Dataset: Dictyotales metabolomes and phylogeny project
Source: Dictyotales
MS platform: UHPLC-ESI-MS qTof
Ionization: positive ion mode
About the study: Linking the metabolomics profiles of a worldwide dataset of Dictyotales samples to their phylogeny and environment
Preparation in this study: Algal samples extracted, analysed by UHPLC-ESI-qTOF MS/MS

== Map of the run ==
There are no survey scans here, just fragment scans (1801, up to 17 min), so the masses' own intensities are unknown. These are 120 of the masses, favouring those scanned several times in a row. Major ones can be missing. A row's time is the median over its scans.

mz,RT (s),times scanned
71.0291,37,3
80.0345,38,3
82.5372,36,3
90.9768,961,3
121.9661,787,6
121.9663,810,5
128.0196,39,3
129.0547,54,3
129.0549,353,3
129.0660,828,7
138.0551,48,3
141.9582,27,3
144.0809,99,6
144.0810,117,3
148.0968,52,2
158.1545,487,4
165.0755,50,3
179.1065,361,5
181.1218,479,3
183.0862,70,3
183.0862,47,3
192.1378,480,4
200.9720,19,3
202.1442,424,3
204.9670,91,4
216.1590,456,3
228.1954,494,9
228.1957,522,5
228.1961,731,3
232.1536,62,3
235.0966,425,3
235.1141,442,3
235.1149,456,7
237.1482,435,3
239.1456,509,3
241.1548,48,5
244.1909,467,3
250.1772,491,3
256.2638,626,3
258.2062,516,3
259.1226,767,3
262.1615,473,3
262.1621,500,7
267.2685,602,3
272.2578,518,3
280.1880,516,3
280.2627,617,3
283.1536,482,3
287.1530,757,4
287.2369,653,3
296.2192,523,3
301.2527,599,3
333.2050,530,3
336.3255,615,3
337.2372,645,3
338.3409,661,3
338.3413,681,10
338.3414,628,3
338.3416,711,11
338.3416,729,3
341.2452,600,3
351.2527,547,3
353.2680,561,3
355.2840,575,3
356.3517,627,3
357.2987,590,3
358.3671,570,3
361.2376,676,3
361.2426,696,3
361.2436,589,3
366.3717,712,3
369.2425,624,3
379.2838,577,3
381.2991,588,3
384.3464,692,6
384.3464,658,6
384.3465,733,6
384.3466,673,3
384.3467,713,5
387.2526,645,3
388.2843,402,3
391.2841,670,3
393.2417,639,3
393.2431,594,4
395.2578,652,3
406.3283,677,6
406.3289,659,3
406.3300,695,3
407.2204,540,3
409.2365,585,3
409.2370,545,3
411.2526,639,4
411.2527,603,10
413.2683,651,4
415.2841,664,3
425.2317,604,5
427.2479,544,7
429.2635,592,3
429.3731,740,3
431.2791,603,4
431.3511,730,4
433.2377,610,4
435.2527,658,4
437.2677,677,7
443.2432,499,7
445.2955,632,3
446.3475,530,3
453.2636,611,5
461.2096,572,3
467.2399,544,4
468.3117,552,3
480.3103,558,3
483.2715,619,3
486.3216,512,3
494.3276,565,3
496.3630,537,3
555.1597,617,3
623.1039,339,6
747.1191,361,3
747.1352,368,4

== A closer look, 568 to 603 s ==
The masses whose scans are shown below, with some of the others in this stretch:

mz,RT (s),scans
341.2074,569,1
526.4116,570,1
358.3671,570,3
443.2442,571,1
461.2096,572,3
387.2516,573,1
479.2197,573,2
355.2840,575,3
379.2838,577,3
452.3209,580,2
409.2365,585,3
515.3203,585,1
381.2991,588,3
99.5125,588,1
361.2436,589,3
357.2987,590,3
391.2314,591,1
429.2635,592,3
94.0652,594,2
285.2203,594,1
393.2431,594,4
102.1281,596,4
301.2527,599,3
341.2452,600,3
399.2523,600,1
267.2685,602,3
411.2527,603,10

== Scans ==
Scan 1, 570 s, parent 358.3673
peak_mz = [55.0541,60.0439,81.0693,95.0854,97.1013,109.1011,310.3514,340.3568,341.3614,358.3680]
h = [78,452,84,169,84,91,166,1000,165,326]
Ion C22H48NO2+, likely [M+H]+ of C22H47NO2; structure open.
Peak formulas, by exact mass: m/z 55.0541 C4H7+ | m/z 60.0439 C2H6NO+ | m/z 81.0693 C6H9+ | m/z 95.0854 C7H11+ | m/z 97.1013 C7H13+ | m/z 109.1011 C8H13+ | m/z 340.3568 C22H46NO+ (H2O lost) | m/z 358.3680 C22H48NO2+ precursor

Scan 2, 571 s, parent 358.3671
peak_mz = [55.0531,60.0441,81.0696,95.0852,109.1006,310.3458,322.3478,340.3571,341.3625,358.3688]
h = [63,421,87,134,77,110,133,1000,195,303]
Ion C22H48NO2+, likely [M+H]+ of C22H47NO2; structure open.
Peak formulas, by exact mass: m/z 60.0441 C2H6NO+ | m/z 81.0696 C6H9+ | m/z 95.0852 C7H11+ | m/z 109.1006 C8H13+ | m/z 310.3458 C21H44N+ (CH4O2 lost) | m/z 322.3478 C22H44N+ (2 H2O lost) | m/z 340.3571 C22H46NO+ (H2O lost) | m/z 358.3688 C22H48NO2+ precursor

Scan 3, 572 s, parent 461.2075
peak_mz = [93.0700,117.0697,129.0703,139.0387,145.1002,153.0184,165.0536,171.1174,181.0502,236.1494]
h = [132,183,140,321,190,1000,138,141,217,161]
Likely metal adduct ion.

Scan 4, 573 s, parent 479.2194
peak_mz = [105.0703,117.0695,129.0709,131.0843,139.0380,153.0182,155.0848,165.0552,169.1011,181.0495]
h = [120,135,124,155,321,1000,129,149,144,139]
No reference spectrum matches. No formula scored well. Fragments with one fitting formula: 169.1011 C13H13+, 155.0848 C12H11+, 117.0695 C9H9+, 105.0703 C8H9+.

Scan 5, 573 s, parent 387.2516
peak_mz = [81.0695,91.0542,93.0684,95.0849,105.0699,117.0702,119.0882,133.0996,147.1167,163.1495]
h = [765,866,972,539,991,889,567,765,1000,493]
The ion is C24H35O4+.
Peak formulas, by exact mass: m/z 81.0695 C6H9+ | m/z 91.0542 C7H7+ | m/z 95.0849 C7H11+ | m/z 105.0699 C8H9+ | m/z 117.0702 C9H9+ | m/z 147.1167 C11H15+
Structure candidates for C24H34O4 [M+H]+, most likely first: Bufalin, CC12CCC(O)CC1CCC1C2CCC2(C)C(c3ccc(=O)oc3)CCC12O, p=0.26 | none of these, p=0.74

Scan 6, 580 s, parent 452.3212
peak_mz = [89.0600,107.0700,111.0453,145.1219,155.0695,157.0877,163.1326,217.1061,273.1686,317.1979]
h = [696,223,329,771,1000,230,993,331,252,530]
The ion is C22H46NO8+.
Peak formulas, by exact mass: m/z 89.0600 C4H9O2+ | m/z 107.0700 C4H11O3+ | m/z 145.1219 C8H17O2+ | m/z 155.0695 C8H11O3+ | m/z 157.0877 C11H11N+• | m/z 163.1326 C8H19O3+ | m/z 217.1061 C10H17O5+

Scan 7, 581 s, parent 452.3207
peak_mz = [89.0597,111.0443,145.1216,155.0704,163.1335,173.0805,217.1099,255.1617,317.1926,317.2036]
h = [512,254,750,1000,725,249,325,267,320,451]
The ion is C22H46NO8+.
Peak formulas, by exact mass: m/z 89.0597 C4H9O2+ | m/z 111.0443 C6H7O2+ | m/z 145.1216 C8H17O2+ | m/z 155.0704 C8H11O3+ | m/z 163.1335 C8H19O3+ | m/z 173.0805 C8H13O4+ | m/z 217.1099 C13H15NO2+•

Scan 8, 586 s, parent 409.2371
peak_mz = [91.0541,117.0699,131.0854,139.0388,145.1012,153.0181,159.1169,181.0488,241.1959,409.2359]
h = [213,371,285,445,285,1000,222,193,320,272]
Ion formula probably C26H33O4+.
Peak formulas, by exact mass: m/z 91.0541 C7H7+ | m/z 117.0699 C9H9+ | m/z 131.0854 C10H11+ | m/z 139.0388 C7H7O3+ | m/z 145.1012 C11H13+ | m/z 153.0181 C7H5O4+ | m/z 159.1169 C12H15+ | m/z 181.0488 C9H9O4+ | m/z 241.1959 C18H25+ (C8H8O4 lost) | m/z 409.2359 C26H33O4+ precursor

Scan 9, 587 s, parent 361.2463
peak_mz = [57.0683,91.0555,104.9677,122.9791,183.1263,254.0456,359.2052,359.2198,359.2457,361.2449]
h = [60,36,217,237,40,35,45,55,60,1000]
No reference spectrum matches. No formula scored well.

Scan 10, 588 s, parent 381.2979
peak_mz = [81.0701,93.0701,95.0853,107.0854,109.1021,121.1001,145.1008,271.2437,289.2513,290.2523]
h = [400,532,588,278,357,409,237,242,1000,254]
Ion C23H41O4+, likely [M+H]+ of C23H40O4; structure open. Likely class: Glycerolipids.
Peak formulas, by exact mass: m/z 81.0701 C6H9+ | m/z 93.0701 C7H9+ | m/z 95.0853 C7H11+ | m/z 107.0854 C8H11+ | m/z 145.1008 C11H13+ | m/z 289.2513 C20H33O+ (C3H8O3 lost)

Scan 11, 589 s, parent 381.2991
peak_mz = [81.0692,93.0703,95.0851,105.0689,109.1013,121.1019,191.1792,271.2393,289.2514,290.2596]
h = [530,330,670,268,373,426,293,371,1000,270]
Ion C23H41O4+, likely [M+H]+ of C23H40O4; structure open.
Peak formulas, by exact mass: m/z 81.0692 C6H9+ | m/z 93.0703 C7H9+ | m/z 95.0851 C7H11+ | m/z 105.0689 C8H9+ | m/z 109.1013 C8H13+ | m/z 121.1019 C9H13+ | m/z 191.1792 C14H23+ (C9H18O4 lost) | m/z 289.2514 C20H33O+ (C3H8O3 lost) | m/z 290.2596 C20H34O+•

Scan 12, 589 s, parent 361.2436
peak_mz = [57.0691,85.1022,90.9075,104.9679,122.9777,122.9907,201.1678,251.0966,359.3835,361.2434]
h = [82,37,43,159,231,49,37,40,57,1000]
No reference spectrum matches. No formula scored well. Fragments with one fitting formula: 57.0691 C4H9+.

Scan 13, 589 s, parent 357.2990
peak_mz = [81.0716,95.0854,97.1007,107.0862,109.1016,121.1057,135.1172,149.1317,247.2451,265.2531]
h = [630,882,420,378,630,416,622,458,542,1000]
Likely the lipid MG 18:1 (C21H40O4, [M+H]+).
Peak formulas, by exact mass: m/z 95.0854 C7H11+ | m/z 97.1007 C7H13+ | m/z 107.0862 C8H11+ | m/z 109.1016 C8H13+ | m/z 135.1172 C10H15+ | m/z 149.1317 C11H17+ | m/z 265.2531 C18H33O+ (C3H8O3 lost)

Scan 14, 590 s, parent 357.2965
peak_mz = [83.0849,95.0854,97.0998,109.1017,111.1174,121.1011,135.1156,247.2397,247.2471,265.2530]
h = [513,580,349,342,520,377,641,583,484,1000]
Ion C21H41O4+, likely [M+H]+ of C21H40O4; structure open.

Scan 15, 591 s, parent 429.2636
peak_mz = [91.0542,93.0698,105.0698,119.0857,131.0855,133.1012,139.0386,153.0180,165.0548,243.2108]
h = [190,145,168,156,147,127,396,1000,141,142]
Ion C26H37O5+, likely [M+H]+ of C26H36O5; structure open.
Peak formulas, by exact mass: m/z 91.0542 C7H7+ | m/z 93.0698 C7H9+ | m/z 105.0698 C8H9+ | m/z 119.0857 C9H11+ | m/z 131.0855 C10H11+ | m/z 133.1012 C10H13+ | m/z 139.0386 C7H7O3+ | m/z 153.0180 C7H5O4+ | m/z 165.0548 C9H9O3+ | m/z 243.2108 C18H27+ (C8H10O5 lost)
Structure candidates for C26H36O5 [M+H]+, most likely first: CCCC(O)CC=CCC=CCC=CCC=CCCCC(=O)c1c(O)cc(O)cc1O, p=0.49 | none of these, p=0.51

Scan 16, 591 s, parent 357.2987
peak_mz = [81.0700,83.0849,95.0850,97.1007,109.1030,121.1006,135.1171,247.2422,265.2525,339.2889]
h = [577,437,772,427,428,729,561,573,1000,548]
Lipid MG 18:1 (C21H40O4, [M+H]+); chains and positions are not fixed.
Peak formulas, by exact mass: m/z 81.0700 C6H9+ | m/z 83.0849 C6H11+ | m/z 95.0850 C7H11+ | m/z 97.1007 C7H13+ | m/z 121.1006 C9H13+ | m/z 135.1171 C10H15+ | m/z 247.2422 C18H31+ | m/z 265.2525 C18H33O+ (C3H8O3 lost) | m/z 339.2889 C21H39O3+ (H2O lost)

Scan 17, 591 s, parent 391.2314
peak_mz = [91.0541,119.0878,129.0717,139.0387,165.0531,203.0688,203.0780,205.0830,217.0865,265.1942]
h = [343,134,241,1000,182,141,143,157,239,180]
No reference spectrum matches. No formula scored well. Fragments with one fitting formula: 91.0541 C7H7+.

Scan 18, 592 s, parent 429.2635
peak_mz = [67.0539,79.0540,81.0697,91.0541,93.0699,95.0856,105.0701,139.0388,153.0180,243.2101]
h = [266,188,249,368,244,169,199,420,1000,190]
Ion C26H37O5+, likely [M+H]+ of C26H36O5; structure open.
Peak formulas, by exact mass: m/z 67.0539 C5H7+ | m/z 79.0540 C6H7+ | m/z 81.0697 C6H9+ | m/z 91.0541 C7H7+ | m/z 93.0699 C7H9+ | m/z 95.0856 C7H11+ | m/z 105.0701 C8H9+ | m/z 139.0388 C7H7O3+ | m/z 153.0180 C7H5O4+ | m/z 243.2101 C18H27+ (C8H10O5 lost)
Structure candidates for C26H36O5 [M+H]+, most likely first: CCCC(O)CC=CCC=CCC=CCC=CCCCC(=O)c1c(O)cc(O)cc1O, p=0.49 | none of these, p=0.51

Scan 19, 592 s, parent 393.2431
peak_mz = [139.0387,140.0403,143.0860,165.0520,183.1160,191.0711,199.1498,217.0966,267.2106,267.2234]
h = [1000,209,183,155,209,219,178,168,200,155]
Ion formula probably C26H33O3+. This ion alone may not settle the call.
Peak formulas, by exact mass: m/z 139.0387 C7H7O3+ | m/z 143.0860 C11H11+ | m/z 183.1160 C14H15+ | m/z 191.0711 C11H11O3+ | m/z 267.2106 C20H27+ (C6H6O3 lost)

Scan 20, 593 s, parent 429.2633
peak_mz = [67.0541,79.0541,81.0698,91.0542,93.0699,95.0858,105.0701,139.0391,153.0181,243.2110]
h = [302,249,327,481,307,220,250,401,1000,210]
The ion is C26H37O5+.
Peak formulas, by exact mass: m/z 67.0541 C5H7+ | m/z 79.0541 C6H7+ | m/z 81.0698 C6H9+ | m/z 91.0542 C7H7+ | m/z 93.0699 C7H9+ | m/z 95.0858 C7H11+ | m/z 105.0701 C8H9+ | m/z 139.0391 C7H7O3+ | m/z 153.0181 C7H5O4+ | m/z 243.2110 C18H27+ (C8H10O5 lost)

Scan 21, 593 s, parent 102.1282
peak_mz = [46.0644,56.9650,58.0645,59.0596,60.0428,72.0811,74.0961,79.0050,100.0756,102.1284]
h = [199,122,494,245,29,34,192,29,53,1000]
[M+H]+ of C6H15N, probably Triethylamine, CCN(CC)CC. Likely class: Organonitrogen compounds.
Peak formulas, by exact mass: m/z 46.0644 C2H8N+ (C4H8 lost) | m/z 58.0645 C3H8N+ (C3H8 lost) | m/z 72.0811 C4H10N+ (C2H6 lost) | m/z 74.0961 C4H12N+ (C2H4 lost) | m/z 102.1284 C6H16N+ precursor
Structure candidates for C6H15N [M+H]+, most likely first: Triethylamine, CCN(CC)CC, p=0.81 | none of these, p=0.19

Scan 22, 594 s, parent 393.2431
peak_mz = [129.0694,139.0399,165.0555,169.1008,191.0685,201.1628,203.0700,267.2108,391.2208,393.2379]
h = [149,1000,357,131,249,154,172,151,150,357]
Ion formula probably C26H33O3+. This ion alone may not settle the call.

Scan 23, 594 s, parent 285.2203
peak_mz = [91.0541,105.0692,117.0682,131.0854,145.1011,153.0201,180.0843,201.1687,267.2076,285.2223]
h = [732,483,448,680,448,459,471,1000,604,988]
The ion is C20H29O+. Some main peaks are unassigned, so the spectrum may be mixed.

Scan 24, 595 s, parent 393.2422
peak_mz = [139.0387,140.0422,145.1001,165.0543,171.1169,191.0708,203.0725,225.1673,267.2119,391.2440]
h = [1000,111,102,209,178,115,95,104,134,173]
Ion formula probably C26H33O3+. This ion alone may not settle the call.
Peak formulas, by exact mass: m/z 139.0387 C7H7O3+ | m/z 165.0543 C9H9O3+ | m/z 171.1169 C13H15+ | m/z 191.0708 C11H11O3+ | m/z 267.2119 C20H27+ (C6H6O3 lost)

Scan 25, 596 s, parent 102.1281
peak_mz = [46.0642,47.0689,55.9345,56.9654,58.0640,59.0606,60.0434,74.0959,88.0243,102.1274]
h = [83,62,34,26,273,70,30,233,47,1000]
The ion is C6H16N+. A better scan would help confirm this.

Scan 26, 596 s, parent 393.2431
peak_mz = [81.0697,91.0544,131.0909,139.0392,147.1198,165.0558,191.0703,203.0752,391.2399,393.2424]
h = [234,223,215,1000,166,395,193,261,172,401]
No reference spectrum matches. No formula scored well. Fragments with one fitting formula: 139.0392 C7H7O3+, 91.0544 C7H7+, 81.0697 C6H9+.

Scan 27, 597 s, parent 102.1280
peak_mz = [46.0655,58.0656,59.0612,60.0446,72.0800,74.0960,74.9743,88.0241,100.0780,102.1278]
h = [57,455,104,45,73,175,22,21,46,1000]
[M+H]+ of C6H15N, probably Triethylamine, CCN(CC)CC. Likely class: Organonitrogen compounds.
Peak formulas, by exact mass: m/z 46.0655 C2H8N+ (C4H8 lost) | m/z 58.0656 C3H8N+ (C3H8 lost) | m/z 72.0800 C4H10N+ (C2H6 lost) | m/z 74.0960 C4H12N+ (C2H4 lost) | m/z 102.1278 C6H16N+ precursor
Structure candidates for C6H15N [M+H]+, most likely first: Triethylamine, CCN(CC)CC, p=0.82 | none of these, p=0.18

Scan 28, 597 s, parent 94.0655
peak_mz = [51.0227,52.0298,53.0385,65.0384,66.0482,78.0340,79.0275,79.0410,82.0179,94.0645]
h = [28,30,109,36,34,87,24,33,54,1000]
The ion is C6H8N+. Likely class: Pyridines and derivatives.
Peak formulas, by exact mass: m/z 51.0227 C4H3+ (C2H5N lost) | m/z 53.0385 C4H5+ (C2H3N lost) | m/z 65.0384 C5H5+ (CH3N lost) | m/z 78.0340 C5H4N+ (CH4 lost) | m/z 79.0410 C5H5N+• | m/z 94.0645 C6H8N+ precursor

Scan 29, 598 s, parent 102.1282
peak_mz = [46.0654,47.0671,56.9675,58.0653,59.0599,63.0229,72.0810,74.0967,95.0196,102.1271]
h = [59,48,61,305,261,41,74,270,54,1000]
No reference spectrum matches. No formula scored well. Precursor loses C2H4 to 74.0967, C4H8 to 46.0654. Fragments with one fitting formula: 74.0967 C4H12N+, 72.0810 C4H10N+, 58.0653 C3H8N+, 46.0654 C2H8N+.

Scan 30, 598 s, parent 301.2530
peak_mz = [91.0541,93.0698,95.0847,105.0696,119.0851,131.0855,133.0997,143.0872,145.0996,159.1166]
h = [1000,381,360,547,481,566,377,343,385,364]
The ion is C21H33O+.
Peak formulas, by exact mass: m/z 91.0541 C7H7+ | m/z 93.0698 C7H9+ | m/z 95.0847 C7H11+ | m/z 105.0696 C8H9+ (C13H24O lost) | m/z 119.0851 C9H11+ (C12H22O lost) | m/z 131.0855 C10H11+ (C11H22O lost) | m/z 159.1166 C12H15+ (C9H18O lost)
Structure candidates, most likely first: henicosa-6,9,12,15,18-pentaen-2-one, CCC=CCC=CCC=CCC=CCC=CCCCC(C)=O as [M+H]+, p=0.41 | 17-hydroxyhenicosa-6,9,12,15-tetraen-2-one, CCCCC(O)C=CCC=CCC=CCC=CCCCC(C)=O as [M+H-H2O]+, p=0.04 | none of these, p=0.55

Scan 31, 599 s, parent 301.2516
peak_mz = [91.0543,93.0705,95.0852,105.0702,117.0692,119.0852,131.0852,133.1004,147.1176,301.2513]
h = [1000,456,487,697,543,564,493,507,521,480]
The ion is C21H33O+.
Peak formulas, by exact mass: m/z 91.0543 C7H7+ | m/z 93.0705 C7H9+ | m/z 95.0852 C7H11+ | m/z 105.0702 C8H9+ (C13H24O lost) | m/z 117.0692 C9H9+ (C12H24O lost) | m/z 119.0852 C9H11+ (C12H22O lost) | m/z 131.0852 C10H11+ (C11H22O lost) | m/z 133.1004 C10H13+ (C11H20O lost) | m/z 147.1176 C11H15+ (C10H18O lost) | m/z 301.2513 C21H33O+ precursor
Structure candidates, most likely first: henicosa-6,9,12,15,18-pentaen-2-one, CCC=CCC=CCC=CCC=CCC=CCCCC(C)=O as [M+H]+, p=0.41 | 17-hydroxyhenicosa-6,9,12,15-tetraen-2-one, CCCCC(O)C=CCC=CCC=CCC=CCCCC(C)=O as [M+H-H2O]+, p=0.04 | none of these, p=0.55

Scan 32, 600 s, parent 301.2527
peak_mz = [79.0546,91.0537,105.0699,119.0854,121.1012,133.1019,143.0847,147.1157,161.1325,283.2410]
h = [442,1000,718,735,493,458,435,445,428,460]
The ion is C21H33O+.
Peak formulas, by exact mass: m/z 79.0546 C6H7+ | m/z 91.0537 C7H7+ | m/z 105.0699 C8H9+ (C13H24O lost) | m/z 119.0854 C9H11+ (C12H22O lost) | m/z 121.1012 C9H13+ (C12H20O lost) | m/z 133.1019 C10H13+ (C11H20O lost) | m/z 143.0847 C11H11+ (C10H22O lost) | m/z 161.1325 C12H17+ (C9H16O lost) | m/z 283.2410 C21H31+ (H2O lost)
Structure candidates, most likely first: henicosa-6,9,12,15,18-pentaen-2-one, CCC=CCC=CCC=CCC=CCC=CCCCC(C)=O as [M+H]+, p=0.41 | 17-hydroxyhenicosa-6,9,12,15-tetraen-2-one, CCCCC(O)C=CCC=CCC=CCC=CCCCC(C)=O as [M+H-H2O]+, p=0.04 | none of these, p=0.55

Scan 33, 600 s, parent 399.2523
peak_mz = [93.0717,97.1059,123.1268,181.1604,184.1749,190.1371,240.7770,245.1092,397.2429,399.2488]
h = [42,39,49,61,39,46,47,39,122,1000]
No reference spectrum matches. No formula scored well.

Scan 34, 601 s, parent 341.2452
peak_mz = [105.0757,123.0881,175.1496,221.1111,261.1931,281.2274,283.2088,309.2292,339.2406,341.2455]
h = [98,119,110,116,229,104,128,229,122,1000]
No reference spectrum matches. No formula scored well.

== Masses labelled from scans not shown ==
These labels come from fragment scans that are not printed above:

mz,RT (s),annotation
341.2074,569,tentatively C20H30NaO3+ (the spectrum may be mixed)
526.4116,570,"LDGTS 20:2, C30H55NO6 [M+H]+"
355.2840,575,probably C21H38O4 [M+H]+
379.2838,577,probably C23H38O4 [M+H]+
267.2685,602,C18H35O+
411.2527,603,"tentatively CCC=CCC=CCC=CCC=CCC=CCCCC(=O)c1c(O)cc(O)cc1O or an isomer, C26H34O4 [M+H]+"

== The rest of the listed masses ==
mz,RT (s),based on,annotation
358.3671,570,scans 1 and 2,probably C22H47NO2 [M+H]+
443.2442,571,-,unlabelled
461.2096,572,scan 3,probably a metal adduct ion
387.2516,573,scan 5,C24H35O4+
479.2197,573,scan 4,unlabelled
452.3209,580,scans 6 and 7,C22H46NO8+
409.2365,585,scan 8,tentatively C26H33O4+
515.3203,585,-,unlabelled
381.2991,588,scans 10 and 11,probably C23H40O4 [M+H]+
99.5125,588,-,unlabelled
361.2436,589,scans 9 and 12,unlabelled
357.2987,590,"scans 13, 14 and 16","likely MG 18:1, C21H40O4 [M+H]+"
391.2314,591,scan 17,unlabelled
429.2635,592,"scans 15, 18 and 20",probably C26H36O5 [M+H]+
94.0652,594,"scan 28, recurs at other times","C6H8N+ (perhaps background, or a peak's tail)"
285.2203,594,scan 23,probably C20H29O+ (the spectrum may be mixed)
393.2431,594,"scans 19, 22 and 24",tentatively C26H33O3+
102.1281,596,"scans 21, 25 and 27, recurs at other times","likely Triethylamine, C6H15N [M+H]+, usually a lab contaminant (perhaps background, or a peak's tail)"
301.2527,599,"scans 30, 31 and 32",C21H33O+
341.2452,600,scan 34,unlabelled
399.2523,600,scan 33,unlabelled